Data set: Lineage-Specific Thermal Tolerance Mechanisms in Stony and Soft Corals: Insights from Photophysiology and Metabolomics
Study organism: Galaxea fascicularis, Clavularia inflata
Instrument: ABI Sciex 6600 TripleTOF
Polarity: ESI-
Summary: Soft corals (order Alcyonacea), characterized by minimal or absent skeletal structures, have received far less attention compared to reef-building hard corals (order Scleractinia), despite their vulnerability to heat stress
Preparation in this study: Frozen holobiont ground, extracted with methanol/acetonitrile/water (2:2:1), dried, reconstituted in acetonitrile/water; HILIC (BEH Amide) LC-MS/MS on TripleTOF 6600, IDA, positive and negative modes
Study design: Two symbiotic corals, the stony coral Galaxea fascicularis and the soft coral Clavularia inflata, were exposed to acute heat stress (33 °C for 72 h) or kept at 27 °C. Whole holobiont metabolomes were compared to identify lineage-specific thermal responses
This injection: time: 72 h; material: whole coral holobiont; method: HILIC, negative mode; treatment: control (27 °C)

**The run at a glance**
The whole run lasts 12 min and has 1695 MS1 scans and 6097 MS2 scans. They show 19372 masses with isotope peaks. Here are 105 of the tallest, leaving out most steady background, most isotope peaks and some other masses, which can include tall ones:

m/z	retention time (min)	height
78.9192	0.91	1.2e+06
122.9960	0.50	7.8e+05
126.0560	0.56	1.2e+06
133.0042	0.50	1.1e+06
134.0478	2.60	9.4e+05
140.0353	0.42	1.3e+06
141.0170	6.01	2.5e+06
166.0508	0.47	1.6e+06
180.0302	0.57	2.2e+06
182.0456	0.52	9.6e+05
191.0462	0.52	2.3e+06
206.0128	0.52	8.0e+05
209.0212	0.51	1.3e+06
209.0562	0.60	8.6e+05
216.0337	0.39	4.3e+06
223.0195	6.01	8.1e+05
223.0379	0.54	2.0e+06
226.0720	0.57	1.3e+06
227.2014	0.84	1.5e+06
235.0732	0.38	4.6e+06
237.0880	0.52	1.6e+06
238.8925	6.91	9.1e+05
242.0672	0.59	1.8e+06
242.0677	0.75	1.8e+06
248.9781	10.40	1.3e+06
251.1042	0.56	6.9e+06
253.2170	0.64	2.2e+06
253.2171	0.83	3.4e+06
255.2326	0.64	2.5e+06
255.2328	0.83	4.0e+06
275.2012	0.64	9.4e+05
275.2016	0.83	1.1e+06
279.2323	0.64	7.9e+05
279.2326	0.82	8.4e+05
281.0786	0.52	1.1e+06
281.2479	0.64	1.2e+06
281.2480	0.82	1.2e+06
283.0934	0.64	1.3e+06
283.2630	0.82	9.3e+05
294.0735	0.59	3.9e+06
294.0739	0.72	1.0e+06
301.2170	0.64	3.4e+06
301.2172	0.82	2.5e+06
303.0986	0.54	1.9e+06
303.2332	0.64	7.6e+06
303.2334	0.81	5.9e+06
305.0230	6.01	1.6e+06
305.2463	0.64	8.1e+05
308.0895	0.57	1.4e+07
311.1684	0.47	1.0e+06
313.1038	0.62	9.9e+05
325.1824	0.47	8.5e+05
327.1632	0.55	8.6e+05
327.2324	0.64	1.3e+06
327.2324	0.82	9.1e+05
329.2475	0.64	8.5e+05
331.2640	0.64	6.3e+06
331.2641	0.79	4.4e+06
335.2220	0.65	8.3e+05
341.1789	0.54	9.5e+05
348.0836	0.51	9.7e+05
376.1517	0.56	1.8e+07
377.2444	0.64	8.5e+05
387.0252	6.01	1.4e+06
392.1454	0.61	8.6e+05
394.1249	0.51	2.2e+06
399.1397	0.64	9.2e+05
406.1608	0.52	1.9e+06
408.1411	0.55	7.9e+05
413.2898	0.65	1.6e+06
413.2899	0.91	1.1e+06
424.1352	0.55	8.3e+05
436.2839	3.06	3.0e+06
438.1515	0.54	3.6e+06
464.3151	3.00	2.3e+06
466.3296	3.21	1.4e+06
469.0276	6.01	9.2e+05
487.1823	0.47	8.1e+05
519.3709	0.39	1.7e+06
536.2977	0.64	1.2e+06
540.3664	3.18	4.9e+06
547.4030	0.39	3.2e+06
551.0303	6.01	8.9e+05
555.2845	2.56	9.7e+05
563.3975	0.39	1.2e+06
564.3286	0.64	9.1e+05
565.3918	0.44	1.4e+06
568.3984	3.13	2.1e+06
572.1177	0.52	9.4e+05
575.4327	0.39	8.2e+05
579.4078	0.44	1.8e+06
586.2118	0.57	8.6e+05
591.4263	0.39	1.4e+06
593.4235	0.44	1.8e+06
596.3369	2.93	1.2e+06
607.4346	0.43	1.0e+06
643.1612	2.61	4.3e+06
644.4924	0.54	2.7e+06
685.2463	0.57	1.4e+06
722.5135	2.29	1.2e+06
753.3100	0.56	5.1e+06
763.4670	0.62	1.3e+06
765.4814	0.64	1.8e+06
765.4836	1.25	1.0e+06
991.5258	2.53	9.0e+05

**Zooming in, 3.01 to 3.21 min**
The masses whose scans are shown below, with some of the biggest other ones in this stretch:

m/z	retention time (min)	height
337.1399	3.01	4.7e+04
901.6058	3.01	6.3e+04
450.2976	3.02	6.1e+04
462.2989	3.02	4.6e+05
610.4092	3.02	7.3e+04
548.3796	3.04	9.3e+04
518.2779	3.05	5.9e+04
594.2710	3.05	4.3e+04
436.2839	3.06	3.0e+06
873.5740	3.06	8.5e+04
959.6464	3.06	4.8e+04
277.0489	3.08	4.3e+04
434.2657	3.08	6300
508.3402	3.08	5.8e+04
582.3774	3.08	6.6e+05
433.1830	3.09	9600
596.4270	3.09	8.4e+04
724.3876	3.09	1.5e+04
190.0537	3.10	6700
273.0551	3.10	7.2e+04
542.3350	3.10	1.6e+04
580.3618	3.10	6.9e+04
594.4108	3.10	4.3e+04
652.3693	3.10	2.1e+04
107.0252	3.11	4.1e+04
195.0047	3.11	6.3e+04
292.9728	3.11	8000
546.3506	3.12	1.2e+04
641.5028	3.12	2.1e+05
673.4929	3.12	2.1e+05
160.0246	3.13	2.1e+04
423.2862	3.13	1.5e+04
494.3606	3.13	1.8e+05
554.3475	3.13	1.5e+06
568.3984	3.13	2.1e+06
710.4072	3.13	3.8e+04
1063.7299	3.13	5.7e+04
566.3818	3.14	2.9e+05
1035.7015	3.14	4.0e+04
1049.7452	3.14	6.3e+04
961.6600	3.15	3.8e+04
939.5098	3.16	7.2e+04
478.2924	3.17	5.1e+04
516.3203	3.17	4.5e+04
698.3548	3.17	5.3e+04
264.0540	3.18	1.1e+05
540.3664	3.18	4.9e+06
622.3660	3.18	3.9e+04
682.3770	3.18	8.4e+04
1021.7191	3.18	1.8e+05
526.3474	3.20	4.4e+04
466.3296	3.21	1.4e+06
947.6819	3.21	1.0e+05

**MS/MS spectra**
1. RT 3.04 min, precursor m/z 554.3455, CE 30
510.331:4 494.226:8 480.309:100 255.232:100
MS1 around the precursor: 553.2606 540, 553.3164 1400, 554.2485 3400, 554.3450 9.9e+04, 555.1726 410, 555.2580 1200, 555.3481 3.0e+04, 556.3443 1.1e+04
Best ion formula, uncertain: C26H53NO9P-. Confidence 0.89. Class: Glycerophospholipids.
Annotated peaks:
  480.309 C23H47NO7P- (C3H6O2 lost)
  255.232 C16H31O2-

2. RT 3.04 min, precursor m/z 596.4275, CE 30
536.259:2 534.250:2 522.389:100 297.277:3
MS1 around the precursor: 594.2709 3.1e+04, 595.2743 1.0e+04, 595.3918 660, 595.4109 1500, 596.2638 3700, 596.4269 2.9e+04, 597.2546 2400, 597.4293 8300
Best ion formula, uncertain: C30H63NO8P-. Confidence 0.61.
Candidates for C28H60NO6P [M+CH3COO]-, with the chance of each:
  CCCCCCCCCCCCCCCCCCOCC(COP(=O)([O-])OCC[N+](C)(C)C)OCC (0.23)
  CC(C)CCCC(C)CCCC(C)CCCC(C)CCC(OP(=O)([O-])OCC[N+](C)(C)C)C(O)CO (0.08)
  something else (0.69)
Annotated peaks:
  522.389 C27H57NO6P- (C3H6O2 lost)

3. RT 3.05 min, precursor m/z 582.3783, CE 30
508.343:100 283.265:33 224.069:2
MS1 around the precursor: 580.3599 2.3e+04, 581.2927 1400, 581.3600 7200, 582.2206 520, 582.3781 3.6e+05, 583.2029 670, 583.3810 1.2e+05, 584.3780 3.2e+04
Probably LPC 18:0, C26H54NO7P, as [M+CH3COO]-. Confidence 0.80.
Annotated peaks:
  283.265 C18H35O2-

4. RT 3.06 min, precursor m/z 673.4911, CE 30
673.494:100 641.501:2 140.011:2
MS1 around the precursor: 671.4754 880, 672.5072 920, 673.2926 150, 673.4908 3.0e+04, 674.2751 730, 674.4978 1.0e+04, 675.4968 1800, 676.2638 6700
Best ion formula, uncertain: C36H70N2O7P-.

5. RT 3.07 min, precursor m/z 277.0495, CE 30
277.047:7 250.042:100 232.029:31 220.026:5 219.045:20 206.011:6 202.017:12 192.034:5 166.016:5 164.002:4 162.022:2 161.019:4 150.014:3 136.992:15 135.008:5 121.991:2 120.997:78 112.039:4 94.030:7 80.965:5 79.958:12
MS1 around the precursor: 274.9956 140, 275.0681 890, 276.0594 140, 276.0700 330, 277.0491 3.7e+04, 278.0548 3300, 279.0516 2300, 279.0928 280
Best ion formula, uncertain: C9H13N2O6S-. Confidence 0.51.
Annotated peaks:
  277.047 C9H13N2O6S- precursor
  250.042 C8H12NO6S- (HCN lost)
  232.029 C8H10NO5S- (CH3NO lost)
  220.026 C7H10NO5S- (C2H3NO lost)
  219.045 C7H11N2O4S- (C2H2O2 lost)
  206.011 C6H8NO5S- (C3H5NO lost)
  202.017 C7H8NO4S- (C2H5NO2 lost)
  192.034 C6H10NO4S- (C3H3NO2 lost)
  166.016 C7H4NO4-
  164.002 C4H6NO4S- (C5H7NO2 lost)
  136.992 C3H5O4S- (C6H8N2O2 lost)
  120.997 C3H5O3S- (C6H8N2O3 lost)
  112.039 C5H6NO2- (C4H7NO4S lost)
  94.030 C5H4NO- (C4H9NO5S lost)
  80.965 HO3S- (C9H12N2O3 lost)

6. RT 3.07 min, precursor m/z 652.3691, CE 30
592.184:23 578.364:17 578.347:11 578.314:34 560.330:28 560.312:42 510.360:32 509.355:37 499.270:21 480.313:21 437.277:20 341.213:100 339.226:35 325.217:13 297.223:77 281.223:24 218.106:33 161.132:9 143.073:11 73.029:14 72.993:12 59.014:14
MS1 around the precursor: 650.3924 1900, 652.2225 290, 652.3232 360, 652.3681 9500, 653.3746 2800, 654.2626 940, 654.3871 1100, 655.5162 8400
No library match. No confident formula. Low-mass fragments fit 73.029 C3H5O2-, 72.993 C2HO3-, 59.014 C2H3O2-.

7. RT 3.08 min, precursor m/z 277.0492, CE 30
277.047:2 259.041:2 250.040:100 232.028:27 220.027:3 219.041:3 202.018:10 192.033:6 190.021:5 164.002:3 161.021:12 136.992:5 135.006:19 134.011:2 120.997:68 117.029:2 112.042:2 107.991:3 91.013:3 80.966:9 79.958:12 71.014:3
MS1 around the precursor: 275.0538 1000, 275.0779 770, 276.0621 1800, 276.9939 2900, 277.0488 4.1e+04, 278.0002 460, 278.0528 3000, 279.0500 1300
Best ion formula, uncertain: C9H13N2O6S-. Confidence 0.51.
Annotated peaks:
  277.047 C9H13N2O6S- precursor
  250.040 C8H12NO6S- (HCN lost)
  232.028 C8H10NO5S- (CH3NO lost)
  202.018 C7H8NO4S- (C2H5NO2 lost)
  192.033 C6H10NO4S- (C3H3NO2 lost)
  161.021 C4H5N2O5- (C5H8OS lost)
  136.992 C3H5O4S- (C6H8N2O2 lost)
  135.006 C2H3N2O5- (C7H10OS lost)
  120.997 C3H5O3S- (C6H8N2O3 lost)
  80.966 HO3S- (C9H12N2O3 lost)

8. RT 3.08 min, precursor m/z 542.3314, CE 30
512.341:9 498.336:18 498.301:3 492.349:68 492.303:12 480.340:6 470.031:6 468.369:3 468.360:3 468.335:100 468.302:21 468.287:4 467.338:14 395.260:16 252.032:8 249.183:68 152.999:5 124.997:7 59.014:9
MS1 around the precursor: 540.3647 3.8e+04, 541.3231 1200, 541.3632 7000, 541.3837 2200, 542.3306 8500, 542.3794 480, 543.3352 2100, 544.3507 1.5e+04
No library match. No confident formula. Mass differences fit C2H2O3 to 468.335. Low-mass fragments fit 59.014 C2H3O2-.

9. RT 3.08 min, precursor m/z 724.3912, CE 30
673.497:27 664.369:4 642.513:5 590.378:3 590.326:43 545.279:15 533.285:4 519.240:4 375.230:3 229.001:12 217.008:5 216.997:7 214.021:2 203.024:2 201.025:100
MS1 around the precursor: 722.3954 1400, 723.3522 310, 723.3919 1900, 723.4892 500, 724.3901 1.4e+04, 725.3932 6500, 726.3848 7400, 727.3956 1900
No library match. Tentative formulas, best first: C37H58NO13- 0.13.

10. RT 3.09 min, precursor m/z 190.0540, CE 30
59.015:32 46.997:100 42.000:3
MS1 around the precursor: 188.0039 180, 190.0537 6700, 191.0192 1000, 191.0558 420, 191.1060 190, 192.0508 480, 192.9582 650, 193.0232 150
Best ion formula, uncertain: C7H12NO3S-. Confidence 0.80.
Candidates for C7H13NO3S [M-H]-, with the chance of each:
  N-acetyl-dl-methionine, CSCCC(NC(C)=O)C(=O)O (0.15)
  N-Acetyl-dl-penicillamine, CC(=O)NC(C(=O)O)C(C)(C)S (0.05)
  something else (0.80)
Annotated peaks:
  59.015 C2H3O2- (C5H9NOS lost)
  46.997 CH3S- (C6H9NO3 lost)

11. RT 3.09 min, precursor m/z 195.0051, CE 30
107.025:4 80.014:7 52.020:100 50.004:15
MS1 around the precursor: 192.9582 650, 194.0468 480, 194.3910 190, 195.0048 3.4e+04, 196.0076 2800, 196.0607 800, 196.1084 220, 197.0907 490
Ion C7H3N2O5-, likely [M-H]- of C7H4N2O5; structure open.

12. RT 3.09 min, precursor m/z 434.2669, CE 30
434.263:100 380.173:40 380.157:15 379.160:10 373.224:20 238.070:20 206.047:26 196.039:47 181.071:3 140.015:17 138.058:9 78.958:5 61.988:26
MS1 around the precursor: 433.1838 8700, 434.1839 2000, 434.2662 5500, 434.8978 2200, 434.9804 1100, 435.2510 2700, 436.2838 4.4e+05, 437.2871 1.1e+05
Best ion formula, uncertain: C21H41NO6P-. Another ion of the same compound would help confirm this.

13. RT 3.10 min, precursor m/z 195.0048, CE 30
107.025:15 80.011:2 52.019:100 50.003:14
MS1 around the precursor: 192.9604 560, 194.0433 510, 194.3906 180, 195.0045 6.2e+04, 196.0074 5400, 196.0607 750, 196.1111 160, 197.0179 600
Ion C7H3N2O5-, likely [M-H]- of C7H4N2O5; structure open.

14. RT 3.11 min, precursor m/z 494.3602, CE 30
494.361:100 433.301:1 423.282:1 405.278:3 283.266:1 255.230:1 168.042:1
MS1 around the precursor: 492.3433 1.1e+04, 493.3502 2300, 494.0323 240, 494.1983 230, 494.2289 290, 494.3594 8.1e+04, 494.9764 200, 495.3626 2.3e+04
Best ion formula, uncertain: C25H53NO6P-. May be an in-source fragment. Confidence 0.68.
Annotated peaks:
  494.361 C25H53NO6P- precursor
  405.278 C21H42O5P- (C4H11NO lost)
  283.266 C18H35O2-
  255.230 C16H31O2-
  168.042 C4H11NO4P-

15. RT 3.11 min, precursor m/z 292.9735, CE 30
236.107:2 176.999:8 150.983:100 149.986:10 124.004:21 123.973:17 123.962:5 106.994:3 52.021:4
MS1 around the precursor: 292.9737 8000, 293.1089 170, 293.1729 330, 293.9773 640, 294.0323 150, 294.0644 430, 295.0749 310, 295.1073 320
Reads as inorganic or metal-containing ion. Confidence 0.80.

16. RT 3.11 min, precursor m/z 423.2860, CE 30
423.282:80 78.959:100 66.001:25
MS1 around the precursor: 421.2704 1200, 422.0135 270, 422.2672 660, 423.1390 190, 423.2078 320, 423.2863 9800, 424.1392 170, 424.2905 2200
Best ion formula, uncertain: C21H44O6P-. May be an in-source fragment. Confidence 0.72.
Annotated peaks:
  78.959 O3P-

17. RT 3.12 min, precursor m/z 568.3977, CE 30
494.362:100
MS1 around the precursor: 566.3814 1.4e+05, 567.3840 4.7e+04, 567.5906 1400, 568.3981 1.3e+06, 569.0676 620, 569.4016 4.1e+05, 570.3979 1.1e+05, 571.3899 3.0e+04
Ion C28H59NO8P-, likely [M+CH3COO]- of C26H56NO6P; structure open. Confidence 0.76. Class: Glycerophospholipids. This scan alone may not settle the call.
Annotated peaks:
  494.362 C25H53NO6P- (C3H6O2 lost)

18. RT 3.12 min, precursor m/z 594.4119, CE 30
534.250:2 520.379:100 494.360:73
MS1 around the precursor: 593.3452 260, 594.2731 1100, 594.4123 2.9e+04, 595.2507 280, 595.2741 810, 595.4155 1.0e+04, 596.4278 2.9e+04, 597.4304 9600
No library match. Tentative formulas, best first: C30H61NO8P- 0.84.

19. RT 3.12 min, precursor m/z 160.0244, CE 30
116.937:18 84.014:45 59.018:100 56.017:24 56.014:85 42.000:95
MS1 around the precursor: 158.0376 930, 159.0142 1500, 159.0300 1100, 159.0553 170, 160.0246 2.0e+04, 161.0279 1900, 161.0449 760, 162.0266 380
Ion C5H6NO5-, likely [M-H]- of C5H7NO5; structure open. Much of the strong signal is not assigned to this ion.

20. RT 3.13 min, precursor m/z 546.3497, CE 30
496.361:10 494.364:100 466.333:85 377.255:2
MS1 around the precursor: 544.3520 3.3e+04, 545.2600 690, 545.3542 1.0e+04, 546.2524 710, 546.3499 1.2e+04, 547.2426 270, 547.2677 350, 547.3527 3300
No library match. Tentative formulas, best first: C28H53NO7P- 0.32.

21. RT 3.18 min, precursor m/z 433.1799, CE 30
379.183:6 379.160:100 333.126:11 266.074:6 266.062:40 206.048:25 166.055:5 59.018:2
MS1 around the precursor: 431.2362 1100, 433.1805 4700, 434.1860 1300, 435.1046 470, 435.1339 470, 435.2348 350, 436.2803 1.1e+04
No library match. Tentative formulas, best first: C22H29N2O5S- 0.24.

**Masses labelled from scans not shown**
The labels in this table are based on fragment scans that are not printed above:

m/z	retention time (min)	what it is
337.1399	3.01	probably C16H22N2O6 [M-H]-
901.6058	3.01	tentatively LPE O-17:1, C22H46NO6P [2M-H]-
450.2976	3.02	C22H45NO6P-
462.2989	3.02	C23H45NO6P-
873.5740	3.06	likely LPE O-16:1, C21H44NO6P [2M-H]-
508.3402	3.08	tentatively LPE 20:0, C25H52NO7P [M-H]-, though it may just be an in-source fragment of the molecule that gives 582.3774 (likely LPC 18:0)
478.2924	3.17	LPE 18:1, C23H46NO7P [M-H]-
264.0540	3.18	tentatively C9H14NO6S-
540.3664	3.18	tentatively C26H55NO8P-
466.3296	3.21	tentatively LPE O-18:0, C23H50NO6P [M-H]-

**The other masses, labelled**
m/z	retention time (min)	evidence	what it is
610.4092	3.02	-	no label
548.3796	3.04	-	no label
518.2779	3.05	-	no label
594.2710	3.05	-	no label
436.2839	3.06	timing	probably [M-H]- of the molecule that gives 873.5740 (likely LPE O-16:1)
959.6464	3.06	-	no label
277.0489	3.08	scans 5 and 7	tentatively C9H13N2O6S-
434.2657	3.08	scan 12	tentatively C21H41NO6P-
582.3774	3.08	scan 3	likely LPC 18:0, C26H54NO7P [M+CH3COO]-
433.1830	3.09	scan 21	no label
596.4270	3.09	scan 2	tentatively C30H63NO8P-
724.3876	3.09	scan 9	no label
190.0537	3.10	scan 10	tentatively C7H12NO3S-
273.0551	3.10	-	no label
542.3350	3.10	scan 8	no label
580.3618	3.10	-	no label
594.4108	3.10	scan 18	no label
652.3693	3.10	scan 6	no label
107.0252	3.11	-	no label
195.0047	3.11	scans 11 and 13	probably C7H4N2O5 [M-H]-
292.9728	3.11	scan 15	probably an inorganic or metal-containing ion
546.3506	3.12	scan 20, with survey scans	probably an isotope peak of 544.3509
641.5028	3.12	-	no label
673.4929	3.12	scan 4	tentatively C36H70N2O7P-
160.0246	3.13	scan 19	probably C5H7NO5 [M-H]- (the spectrum may be mixed)
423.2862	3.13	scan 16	tentatively C21H44O6P-
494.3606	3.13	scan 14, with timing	C25H53NO6P-, probably an in-source fragment of the molecule that gives 568.3984 (C26H56NO6P)
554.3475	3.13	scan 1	tentatively C26H53NO9P-
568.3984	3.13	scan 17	probably C26H56NO6P [M+CH3COO]-
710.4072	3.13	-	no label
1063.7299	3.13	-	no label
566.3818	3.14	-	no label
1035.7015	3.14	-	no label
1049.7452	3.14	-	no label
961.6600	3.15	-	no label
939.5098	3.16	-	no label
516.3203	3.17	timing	probably [M+Cl]- of the molecule that gives 540.3664 (tentatively C24H52NO6P)
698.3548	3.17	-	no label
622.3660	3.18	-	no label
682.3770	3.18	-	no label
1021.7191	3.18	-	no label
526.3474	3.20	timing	probably [M+CH3COO]- of the molecule that gives 466.3296 (tentatively LPE O-18:0)
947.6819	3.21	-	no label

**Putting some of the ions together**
- At 3.06 min, 2 masses probably come from one molecule, likely LPE O-16:1 (C21H44NO6P): 873.5740 [2M-H]- and 436.2839 [M-H]-.
- At 3.13 min, 2 masses probably come from one molecule, C26H56NO6P: 568.3984 [M+CH3COO]- and 494.3606 fragment.
- At 3.18 min, 2 masses probably come from one molecule, C24H52NO6P: 540.3664 [M+CH3COO]- and 516.3203 [M+Cl]-.
- At 3.21 min, 2 masses probably come from one molecule, tentatively LPE O-18:0 (C23H50NO6P): 466.3296 [M-H]- and 526.3474 [M+CH3COO]-.